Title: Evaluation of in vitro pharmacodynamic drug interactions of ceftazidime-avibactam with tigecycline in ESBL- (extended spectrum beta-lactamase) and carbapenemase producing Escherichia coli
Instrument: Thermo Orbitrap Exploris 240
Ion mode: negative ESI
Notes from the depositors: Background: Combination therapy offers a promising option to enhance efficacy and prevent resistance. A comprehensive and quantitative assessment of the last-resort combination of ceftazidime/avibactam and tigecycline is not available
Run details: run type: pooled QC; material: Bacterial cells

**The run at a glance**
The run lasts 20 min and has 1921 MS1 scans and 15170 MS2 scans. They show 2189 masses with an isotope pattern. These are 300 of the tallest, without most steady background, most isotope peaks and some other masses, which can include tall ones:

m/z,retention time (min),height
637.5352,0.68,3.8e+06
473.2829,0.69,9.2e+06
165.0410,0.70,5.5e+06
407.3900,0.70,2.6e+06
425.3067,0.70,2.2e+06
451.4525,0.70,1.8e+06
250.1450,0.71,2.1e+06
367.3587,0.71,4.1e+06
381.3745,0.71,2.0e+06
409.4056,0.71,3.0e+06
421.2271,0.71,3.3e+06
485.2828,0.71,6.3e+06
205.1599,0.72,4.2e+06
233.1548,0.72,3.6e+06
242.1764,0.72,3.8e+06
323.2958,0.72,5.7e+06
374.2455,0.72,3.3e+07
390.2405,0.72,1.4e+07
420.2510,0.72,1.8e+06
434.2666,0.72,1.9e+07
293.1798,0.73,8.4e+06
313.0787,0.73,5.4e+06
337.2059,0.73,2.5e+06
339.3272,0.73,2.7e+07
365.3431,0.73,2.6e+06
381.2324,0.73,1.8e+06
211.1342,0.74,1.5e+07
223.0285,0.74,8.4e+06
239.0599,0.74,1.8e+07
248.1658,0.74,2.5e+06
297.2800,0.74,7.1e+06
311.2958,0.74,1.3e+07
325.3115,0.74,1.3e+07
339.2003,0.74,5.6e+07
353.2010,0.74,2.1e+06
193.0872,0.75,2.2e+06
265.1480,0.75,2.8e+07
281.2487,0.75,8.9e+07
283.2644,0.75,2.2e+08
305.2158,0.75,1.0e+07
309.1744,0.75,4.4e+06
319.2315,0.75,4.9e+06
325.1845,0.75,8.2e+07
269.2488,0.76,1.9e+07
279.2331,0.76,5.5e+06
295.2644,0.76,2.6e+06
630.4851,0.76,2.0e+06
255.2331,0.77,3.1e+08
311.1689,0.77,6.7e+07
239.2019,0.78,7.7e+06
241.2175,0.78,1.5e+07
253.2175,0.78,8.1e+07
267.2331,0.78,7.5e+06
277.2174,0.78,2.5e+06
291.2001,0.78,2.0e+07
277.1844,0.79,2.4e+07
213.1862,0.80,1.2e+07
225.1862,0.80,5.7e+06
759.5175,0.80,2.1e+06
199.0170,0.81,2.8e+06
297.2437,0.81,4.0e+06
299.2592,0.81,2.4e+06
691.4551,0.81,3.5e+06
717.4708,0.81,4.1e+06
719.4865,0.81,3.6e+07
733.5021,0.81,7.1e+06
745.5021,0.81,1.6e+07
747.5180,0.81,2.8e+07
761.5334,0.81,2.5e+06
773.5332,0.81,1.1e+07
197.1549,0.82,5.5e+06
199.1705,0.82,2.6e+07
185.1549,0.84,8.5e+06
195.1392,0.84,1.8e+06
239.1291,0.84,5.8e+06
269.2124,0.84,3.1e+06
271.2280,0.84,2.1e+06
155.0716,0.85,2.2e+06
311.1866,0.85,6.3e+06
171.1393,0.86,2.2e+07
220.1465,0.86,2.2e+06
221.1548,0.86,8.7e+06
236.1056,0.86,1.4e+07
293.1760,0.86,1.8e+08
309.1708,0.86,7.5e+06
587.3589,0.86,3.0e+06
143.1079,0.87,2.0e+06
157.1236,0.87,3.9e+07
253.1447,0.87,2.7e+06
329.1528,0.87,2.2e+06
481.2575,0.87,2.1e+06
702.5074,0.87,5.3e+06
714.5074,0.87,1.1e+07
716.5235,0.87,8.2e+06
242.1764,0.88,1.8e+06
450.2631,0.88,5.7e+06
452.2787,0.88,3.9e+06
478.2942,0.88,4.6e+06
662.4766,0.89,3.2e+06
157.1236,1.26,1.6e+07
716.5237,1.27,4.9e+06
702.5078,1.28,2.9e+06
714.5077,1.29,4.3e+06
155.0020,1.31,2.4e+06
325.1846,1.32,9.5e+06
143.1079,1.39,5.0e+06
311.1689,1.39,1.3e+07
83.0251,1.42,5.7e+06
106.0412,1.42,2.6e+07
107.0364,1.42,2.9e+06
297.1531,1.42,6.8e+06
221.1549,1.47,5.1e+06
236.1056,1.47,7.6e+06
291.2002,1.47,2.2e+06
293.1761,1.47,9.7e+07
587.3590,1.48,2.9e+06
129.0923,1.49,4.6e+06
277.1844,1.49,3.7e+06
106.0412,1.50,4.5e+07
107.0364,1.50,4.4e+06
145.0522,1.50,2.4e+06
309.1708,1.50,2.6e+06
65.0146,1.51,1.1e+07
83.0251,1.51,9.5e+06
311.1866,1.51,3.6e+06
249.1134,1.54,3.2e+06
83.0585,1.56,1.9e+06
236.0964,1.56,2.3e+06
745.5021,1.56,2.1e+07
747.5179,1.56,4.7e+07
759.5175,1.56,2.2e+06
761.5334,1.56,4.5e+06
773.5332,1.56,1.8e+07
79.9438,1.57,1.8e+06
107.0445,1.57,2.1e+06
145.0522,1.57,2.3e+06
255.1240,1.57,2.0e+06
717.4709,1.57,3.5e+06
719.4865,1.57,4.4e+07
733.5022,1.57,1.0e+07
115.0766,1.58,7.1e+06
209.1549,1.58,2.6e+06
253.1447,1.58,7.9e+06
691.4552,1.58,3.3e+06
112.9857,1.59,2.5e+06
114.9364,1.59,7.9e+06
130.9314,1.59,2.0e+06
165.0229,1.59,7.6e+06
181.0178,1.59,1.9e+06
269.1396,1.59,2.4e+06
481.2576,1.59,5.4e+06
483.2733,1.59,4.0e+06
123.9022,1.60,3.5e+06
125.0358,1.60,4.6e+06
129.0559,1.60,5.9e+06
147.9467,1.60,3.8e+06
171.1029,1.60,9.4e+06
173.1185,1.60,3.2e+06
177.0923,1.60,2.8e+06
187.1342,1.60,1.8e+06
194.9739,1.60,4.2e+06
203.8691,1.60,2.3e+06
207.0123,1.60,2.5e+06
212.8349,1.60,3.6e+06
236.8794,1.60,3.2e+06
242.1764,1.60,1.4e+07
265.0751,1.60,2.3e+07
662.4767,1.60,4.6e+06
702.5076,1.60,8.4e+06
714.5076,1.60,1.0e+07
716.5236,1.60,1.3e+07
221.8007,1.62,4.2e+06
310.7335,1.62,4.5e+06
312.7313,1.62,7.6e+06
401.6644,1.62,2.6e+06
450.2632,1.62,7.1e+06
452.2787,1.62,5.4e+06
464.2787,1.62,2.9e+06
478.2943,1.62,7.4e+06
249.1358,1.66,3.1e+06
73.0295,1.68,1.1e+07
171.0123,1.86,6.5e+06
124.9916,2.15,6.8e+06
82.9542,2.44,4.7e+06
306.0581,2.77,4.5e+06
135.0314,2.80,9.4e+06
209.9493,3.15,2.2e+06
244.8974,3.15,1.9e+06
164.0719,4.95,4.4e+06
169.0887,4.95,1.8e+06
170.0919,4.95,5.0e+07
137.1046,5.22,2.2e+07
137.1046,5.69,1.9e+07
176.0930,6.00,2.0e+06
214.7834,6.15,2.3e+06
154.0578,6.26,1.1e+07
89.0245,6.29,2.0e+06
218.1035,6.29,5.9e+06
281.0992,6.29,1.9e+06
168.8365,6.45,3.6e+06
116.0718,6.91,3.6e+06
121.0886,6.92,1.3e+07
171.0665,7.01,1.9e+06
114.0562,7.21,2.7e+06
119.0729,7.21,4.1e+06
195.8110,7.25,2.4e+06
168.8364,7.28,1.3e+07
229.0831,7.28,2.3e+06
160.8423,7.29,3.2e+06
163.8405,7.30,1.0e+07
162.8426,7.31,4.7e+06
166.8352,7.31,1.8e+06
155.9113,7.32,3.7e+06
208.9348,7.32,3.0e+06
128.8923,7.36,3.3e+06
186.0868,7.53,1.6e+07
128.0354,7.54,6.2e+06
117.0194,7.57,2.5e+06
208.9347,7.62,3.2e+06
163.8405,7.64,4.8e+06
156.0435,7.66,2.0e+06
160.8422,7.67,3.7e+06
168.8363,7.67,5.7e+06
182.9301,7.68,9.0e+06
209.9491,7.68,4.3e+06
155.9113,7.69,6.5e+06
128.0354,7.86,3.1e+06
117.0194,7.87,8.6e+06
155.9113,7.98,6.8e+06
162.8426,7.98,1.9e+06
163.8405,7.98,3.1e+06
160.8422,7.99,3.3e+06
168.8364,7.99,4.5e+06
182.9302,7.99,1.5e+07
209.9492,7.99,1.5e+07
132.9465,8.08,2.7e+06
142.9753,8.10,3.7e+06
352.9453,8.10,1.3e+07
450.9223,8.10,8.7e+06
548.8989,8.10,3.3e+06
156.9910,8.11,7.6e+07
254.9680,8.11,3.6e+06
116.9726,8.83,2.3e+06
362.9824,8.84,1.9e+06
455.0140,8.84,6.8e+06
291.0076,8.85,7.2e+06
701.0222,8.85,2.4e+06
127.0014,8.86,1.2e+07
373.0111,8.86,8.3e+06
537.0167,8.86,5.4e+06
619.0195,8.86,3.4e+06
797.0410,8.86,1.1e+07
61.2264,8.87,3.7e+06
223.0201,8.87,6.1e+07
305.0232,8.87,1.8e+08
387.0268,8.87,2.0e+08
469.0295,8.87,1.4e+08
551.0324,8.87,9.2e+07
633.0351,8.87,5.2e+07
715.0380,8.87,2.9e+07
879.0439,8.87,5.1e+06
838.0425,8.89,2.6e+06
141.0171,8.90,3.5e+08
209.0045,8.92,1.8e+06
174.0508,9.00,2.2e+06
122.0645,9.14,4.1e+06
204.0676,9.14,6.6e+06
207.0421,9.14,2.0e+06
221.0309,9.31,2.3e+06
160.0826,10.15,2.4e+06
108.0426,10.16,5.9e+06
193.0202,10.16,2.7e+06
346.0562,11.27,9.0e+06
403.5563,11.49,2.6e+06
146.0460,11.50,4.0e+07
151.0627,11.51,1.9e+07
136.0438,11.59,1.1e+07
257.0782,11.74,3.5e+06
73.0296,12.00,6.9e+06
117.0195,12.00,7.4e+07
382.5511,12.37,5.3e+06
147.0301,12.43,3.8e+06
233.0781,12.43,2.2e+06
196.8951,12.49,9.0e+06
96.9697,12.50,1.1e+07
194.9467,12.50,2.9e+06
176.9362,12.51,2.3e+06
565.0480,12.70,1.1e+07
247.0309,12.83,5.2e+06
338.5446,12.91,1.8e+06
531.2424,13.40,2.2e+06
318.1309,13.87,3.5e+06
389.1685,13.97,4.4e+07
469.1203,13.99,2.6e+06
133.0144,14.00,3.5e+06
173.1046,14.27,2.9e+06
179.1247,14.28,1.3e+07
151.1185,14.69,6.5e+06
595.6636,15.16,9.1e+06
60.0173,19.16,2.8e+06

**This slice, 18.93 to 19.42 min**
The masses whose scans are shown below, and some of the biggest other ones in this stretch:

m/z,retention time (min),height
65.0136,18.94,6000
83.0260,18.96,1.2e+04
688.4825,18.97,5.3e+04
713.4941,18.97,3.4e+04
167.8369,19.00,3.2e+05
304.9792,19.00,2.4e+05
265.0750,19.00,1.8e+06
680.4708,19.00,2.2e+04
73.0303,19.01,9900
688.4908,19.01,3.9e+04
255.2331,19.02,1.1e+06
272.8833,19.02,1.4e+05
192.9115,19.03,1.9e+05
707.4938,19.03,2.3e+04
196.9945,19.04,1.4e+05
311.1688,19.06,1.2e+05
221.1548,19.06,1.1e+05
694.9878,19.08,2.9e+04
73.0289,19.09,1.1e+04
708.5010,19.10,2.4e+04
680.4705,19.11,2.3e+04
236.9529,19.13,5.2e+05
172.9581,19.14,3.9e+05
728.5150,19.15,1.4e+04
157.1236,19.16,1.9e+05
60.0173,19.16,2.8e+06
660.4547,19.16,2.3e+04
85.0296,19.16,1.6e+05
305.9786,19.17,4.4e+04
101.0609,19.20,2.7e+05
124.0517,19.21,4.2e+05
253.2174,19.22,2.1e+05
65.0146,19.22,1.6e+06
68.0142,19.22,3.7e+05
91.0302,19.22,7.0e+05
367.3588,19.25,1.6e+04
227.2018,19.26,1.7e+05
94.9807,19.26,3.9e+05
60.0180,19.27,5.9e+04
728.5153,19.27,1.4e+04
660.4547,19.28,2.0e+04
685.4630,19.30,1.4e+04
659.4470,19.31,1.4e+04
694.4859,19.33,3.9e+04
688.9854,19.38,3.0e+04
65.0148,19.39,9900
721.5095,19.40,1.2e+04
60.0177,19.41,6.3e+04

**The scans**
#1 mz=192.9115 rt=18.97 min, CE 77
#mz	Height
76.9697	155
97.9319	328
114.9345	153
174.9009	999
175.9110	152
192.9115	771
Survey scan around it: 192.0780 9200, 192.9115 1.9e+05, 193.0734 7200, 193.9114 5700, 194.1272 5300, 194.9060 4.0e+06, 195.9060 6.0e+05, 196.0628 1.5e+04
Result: Likely inorganic or metal-containing ion. A better scan would help confirm this. Estimated probability 0.78.

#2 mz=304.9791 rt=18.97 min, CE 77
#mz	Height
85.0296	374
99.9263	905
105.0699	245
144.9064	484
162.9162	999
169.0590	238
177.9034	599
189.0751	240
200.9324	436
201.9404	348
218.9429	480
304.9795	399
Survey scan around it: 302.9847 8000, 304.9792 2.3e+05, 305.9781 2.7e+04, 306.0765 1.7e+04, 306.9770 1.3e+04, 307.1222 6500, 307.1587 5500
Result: Likely inorganic or metal-containing ion. Estimated probability 0.80.

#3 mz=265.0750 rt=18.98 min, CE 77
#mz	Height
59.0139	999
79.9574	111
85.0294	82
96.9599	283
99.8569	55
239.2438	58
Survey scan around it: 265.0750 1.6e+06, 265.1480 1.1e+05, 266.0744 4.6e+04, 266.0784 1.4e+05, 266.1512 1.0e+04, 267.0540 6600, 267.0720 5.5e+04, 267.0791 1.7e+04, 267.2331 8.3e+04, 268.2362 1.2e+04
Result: Composition C10H17O6S-; not identified further. A better scan would help confirm this. Estimated probability 0.93.
Peak assignments: 59.0139 = C2H3O2-; 85.0294 = C4H5O2-; 96.9599 = HO4S-

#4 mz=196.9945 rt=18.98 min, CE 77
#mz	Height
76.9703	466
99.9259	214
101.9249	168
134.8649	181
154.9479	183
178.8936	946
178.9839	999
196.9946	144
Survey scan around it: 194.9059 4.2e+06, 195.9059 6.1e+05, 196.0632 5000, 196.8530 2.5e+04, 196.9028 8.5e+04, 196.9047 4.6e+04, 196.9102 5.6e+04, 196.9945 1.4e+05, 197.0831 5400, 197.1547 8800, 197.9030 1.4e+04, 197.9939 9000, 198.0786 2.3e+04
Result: Likely inorganic or metal-containing ion. Estimated probability 0.80. The spectrum may be mixed.

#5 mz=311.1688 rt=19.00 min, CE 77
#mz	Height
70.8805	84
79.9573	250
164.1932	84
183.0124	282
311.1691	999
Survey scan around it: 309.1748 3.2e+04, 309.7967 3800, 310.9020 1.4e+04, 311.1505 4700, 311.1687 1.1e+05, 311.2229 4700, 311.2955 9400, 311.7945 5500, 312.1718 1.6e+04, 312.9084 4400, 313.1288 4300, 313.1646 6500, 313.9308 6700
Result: Likely C11-LAS, CCCCCCC(CCCC)c1ccc(S(=O)(=O)O)cc1 or a close isomer (C17H28O3S, [M-H]-). Estimated probability 0.81. Likely class: Benzene and substituted derivatives.
Possible structures for C17H28O3S [M-H]- (probability): 8% C11-LAS, CCCCCCC(CCCC)c1ccc(S(=O)(=O)O)cc1; 4% 4-undecan-3-ylbenzenesulfonic acid, CCCCCCCCC(CC)c1ccc(S(=O)(=O)O)cc1; 3% 4-undecylbenzenesulfonic acid, CCCCCCCCCCCc1ccc(S(=O)(=O)O)cc1; 85% none of these
Peak assignments: 183.0124 = C8H7O3S-; 311.1691 = C17H27O3S- (precursor)

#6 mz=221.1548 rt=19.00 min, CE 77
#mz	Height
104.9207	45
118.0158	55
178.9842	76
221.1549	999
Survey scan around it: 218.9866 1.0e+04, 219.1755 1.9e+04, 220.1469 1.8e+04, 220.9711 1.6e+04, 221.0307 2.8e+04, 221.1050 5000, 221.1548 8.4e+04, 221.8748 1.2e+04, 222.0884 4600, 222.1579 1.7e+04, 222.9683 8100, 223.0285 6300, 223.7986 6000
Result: Tentative composition C14H21O2-. May be an in-source fragment.

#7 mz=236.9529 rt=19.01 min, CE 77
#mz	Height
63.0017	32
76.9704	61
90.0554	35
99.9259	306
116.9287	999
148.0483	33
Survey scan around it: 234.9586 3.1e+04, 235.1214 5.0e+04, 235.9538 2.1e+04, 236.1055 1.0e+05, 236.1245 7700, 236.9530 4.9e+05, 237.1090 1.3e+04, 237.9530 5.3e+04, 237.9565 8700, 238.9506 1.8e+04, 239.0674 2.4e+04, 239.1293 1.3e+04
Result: Likely inorganic or metal-containing ion. A better scan would help confirm this. Estimated probability 0.78.

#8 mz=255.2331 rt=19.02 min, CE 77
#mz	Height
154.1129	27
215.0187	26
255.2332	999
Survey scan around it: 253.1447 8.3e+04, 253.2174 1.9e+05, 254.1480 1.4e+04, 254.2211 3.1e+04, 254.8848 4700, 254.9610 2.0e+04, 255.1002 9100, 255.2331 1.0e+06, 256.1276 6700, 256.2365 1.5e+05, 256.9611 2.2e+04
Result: Composition C16H31O2-; not identified further. A better scan would help confirm this.

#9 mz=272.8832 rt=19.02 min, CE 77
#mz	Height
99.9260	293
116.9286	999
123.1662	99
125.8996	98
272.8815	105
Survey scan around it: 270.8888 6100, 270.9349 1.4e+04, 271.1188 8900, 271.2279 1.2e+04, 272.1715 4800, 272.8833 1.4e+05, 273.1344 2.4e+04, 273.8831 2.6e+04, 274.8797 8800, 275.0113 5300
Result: Likely inorganic or metal-containing ion. A better scan would help confirm this. Estimated probability 0.78.

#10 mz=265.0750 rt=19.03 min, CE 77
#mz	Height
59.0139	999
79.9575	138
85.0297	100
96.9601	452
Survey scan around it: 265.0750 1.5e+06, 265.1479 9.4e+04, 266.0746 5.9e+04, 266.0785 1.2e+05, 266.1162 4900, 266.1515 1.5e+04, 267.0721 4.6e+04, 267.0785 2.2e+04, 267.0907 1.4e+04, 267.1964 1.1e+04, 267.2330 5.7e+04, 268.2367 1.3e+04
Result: Composition C10H17O6S-; not identified further. A better scan would help confirm this. Estimated probability 0.93.
Peak assignments: 59.0139 = C2H3O2-; 85.0297 = C4H5O2-; 96.9601 = HO4S-

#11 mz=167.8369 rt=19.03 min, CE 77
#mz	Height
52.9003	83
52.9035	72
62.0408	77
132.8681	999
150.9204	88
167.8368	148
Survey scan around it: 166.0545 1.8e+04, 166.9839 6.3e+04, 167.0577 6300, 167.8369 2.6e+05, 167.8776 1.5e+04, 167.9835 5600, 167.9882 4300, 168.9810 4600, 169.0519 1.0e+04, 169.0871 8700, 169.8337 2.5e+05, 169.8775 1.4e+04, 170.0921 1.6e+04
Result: Likely inorganic or metal-containing ion. Estimated probability 0.65.

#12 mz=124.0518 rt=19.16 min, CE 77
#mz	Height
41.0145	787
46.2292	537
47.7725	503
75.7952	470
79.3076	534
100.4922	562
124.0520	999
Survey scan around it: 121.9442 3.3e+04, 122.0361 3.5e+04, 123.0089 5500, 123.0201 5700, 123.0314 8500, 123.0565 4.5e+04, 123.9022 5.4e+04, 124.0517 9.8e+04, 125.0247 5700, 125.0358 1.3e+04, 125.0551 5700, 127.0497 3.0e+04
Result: Composition C5H6N3O-; not identified further. A better scan would help confirm this.

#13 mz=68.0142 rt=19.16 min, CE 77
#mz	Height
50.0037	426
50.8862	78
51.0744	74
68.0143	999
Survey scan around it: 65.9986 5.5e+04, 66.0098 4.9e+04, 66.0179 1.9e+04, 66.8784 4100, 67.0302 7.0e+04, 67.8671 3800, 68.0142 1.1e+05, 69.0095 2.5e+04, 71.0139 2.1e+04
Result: C3H2NO-; most likely C3H3NO as [M-H]-. No structure assigned. Estimated probability 0.91.
Peak assignments: 50.0037 = C3N-; 68.0143 = C3H2NO- (precursor)

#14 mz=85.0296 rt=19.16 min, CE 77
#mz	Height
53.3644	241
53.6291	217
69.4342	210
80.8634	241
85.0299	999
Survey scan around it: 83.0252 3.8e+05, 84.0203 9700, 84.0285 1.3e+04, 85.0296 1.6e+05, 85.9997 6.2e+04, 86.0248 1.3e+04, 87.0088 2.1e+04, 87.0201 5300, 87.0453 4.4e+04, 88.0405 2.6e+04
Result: Tentative composition C4H5O2-. A better scan would help confirm this.

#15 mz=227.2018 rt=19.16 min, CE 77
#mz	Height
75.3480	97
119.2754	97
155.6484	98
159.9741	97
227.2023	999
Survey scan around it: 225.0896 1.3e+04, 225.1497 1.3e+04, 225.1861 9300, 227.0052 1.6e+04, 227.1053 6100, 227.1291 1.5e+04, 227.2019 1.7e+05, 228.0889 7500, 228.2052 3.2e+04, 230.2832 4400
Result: Tentative composition C14H27O2-. A better scan would help confirm this.

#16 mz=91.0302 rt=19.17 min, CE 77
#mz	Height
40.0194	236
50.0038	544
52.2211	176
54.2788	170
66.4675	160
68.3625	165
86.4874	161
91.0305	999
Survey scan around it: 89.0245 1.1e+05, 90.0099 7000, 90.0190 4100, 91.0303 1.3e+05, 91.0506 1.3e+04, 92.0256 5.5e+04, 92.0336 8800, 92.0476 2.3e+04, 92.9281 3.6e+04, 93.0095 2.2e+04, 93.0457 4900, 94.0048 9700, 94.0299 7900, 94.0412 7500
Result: Composition C5H3N2-; not identified further. A better scan would help confirm this.

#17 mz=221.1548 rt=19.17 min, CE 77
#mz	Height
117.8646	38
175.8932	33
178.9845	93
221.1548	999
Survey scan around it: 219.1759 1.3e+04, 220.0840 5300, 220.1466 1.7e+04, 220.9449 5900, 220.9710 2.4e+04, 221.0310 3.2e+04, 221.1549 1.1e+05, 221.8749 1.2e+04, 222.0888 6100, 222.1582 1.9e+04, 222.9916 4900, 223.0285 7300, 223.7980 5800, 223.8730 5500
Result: Tentative composition C14H21O2-. May be an in-source fragment.

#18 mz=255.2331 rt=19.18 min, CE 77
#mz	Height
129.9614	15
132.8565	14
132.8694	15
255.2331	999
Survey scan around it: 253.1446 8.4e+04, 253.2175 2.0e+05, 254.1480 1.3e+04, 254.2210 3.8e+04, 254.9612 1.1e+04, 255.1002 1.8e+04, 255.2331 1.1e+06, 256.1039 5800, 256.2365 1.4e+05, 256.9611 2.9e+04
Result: Composition C16H31O2-; not identified further.

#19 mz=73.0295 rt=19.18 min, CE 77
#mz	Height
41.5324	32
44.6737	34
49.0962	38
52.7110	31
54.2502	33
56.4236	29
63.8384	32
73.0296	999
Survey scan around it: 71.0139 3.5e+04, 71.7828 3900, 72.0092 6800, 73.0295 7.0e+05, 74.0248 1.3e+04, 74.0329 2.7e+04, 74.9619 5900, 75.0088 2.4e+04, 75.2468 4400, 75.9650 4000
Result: Tentative composition C3H5O2-. A better scan would help confirm this.

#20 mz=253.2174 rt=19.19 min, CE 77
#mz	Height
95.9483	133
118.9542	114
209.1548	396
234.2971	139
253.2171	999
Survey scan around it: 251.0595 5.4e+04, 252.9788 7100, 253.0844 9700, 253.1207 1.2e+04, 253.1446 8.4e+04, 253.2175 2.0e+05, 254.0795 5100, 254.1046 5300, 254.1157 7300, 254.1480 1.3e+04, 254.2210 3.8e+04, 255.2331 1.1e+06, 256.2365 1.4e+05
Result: C16H29O2-; most likely C16H30O2 as [M-H]-. No structure assigned. Estimated probability 0.78.
Peak assignments: 209.1548 = C13H21O2-; 253.2171 = C16H29O2- (precursor)

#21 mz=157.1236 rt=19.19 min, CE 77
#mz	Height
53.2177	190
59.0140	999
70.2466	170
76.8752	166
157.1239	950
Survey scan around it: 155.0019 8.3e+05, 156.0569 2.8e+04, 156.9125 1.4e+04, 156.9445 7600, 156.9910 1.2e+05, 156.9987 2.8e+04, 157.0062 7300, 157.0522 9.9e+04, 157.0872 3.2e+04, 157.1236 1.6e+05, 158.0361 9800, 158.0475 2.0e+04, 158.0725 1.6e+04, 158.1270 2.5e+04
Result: C9H17O2-; most likely C9H18O2 as [M-H]-. No structure assigned. A better scan would help confirm this. Estimated probability 0.92. The spectrum may be mixed.
Possible structures for C9H18O2 [M-H]- (probability): 16% 3,5,5-trimethyl-hexanoic acid, CC(CC(=O)O)CC(C)(C)C; 84% none of these
Peak assignments: 59.0140 = C2H3O2-; 157.1239 = C9H17O2- (precursor)

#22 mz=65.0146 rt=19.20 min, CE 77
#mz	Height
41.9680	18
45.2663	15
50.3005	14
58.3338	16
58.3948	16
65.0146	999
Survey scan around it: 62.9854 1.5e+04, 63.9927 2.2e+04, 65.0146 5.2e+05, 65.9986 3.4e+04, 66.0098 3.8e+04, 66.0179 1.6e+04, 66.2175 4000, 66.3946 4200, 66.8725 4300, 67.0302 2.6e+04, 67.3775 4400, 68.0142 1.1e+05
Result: Composition C3HN2-; not identified further. May be an in-source fragment.

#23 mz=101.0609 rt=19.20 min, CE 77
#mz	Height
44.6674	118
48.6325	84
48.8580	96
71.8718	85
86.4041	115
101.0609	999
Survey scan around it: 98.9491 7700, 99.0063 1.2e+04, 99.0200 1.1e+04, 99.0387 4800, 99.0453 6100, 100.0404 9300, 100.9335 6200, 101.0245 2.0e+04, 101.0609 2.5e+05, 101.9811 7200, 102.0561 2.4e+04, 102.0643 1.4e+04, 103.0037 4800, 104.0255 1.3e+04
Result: Composition C5H9O2-; not identified further. A better scan would help confirm this.

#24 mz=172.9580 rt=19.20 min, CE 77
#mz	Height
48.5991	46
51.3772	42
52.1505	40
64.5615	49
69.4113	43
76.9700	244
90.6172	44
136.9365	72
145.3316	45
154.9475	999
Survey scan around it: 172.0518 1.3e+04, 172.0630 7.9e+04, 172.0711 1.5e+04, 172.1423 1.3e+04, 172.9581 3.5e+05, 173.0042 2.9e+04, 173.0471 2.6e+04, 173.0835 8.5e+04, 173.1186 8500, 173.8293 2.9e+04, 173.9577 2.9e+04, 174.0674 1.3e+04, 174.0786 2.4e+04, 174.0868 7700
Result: Tentative composition C2H5O5S2-. A better scan would help confirm this. Estimated probability 0.84.
Peak assignments: 76.9700 = CHO2S-; 136.9365 = C2HO3S2-; 154.9475 = C2H3O4S2-

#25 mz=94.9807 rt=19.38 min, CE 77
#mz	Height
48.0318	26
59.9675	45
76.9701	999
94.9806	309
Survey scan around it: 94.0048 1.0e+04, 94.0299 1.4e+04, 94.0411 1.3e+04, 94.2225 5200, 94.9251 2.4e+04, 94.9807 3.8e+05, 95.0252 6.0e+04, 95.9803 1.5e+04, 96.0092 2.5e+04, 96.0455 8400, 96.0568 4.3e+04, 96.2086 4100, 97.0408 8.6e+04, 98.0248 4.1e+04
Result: Tentative composition CH3O3S-. Estimated probability 0.54.
Peak assignments: 76.9701 = CHO2S-; 94.9806 = CH3O3S- (precursor)

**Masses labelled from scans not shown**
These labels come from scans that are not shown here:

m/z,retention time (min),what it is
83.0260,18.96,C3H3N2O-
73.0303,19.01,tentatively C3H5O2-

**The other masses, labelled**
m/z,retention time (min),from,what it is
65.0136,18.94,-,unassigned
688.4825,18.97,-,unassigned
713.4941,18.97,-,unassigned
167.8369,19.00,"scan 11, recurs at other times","probably an inorganic or metal-containing ion (perhaps background, or a peak's tail)"
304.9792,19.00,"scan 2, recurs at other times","probably an inorganic or metal-containing ion (perhaps background, or a peak's tail)"
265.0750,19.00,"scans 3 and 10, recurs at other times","probably C10H17O6S- (perhaps background, or a peak's tail)"
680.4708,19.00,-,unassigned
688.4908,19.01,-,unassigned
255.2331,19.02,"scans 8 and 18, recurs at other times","probably C16H31O2- (perhaps background, or a peak's tail)"
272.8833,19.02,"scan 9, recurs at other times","probably an inorganic or metal-containing ion (perhaps background, or a peak's tail)"
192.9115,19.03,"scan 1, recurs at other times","probably an inorganic or metal-containing ion (perhaps background, or a peak's tail)"
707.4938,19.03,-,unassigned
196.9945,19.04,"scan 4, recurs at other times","probably an inorganic or metal-containing ion (perhaps background, or a peak's tail)"
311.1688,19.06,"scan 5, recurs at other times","likely C11-LAS or an isomer, C17H28O3S [M-H]-, usually a lab contaminant (perhaps background, or a peak's tail)"
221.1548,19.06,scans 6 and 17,tentatively C14H21O2-
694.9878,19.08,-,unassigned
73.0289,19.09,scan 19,tentatively C3H5O2-
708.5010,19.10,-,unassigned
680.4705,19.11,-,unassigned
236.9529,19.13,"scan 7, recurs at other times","probably an inorganic or metal-containing ion (perhaps background, or a peak's tail)"
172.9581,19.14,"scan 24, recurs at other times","tentatively C2H5O5S2- (perhaps background, or a peak's tail)"
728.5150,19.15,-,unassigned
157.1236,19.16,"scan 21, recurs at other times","probably C9H18O2 [M-H]- (the spectrum may be mixed) (perhaps background, or a peak's tail)"
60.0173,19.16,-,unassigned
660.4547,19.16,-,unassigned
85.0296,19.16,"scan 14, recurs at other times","tentatively C4H5O2- (perhaps background, or a peak's tail)"
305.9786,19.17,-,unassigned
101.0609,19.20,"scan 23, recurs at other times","probably C5H9O2- (perhaps background, or a peak's tail)"
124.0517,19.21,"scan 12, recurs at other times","probably C5H6N3O- (perhaps background, or a peak's tail)"
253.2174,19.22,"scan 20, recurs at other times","probably C16H30O2 [M-H]- (perhaps background, or a peak's tail)"
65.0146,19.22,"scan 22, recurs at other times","probably C3HN2- (perhaps background, or a peak's tail)"
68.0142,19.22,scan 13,probably C3H3NO [M-H]-
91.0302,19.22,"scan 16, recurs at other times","probably C5H3N2- (perhaps background, or a peak's tail)"
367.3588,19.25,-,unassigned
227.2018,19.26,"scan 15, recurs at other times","tentatively C14H27O2- (perhaps background, or a peak's tail)"
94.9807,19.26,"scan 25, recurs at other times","tentatively CH3O3S- (perhaps background, or a peak's tail)"
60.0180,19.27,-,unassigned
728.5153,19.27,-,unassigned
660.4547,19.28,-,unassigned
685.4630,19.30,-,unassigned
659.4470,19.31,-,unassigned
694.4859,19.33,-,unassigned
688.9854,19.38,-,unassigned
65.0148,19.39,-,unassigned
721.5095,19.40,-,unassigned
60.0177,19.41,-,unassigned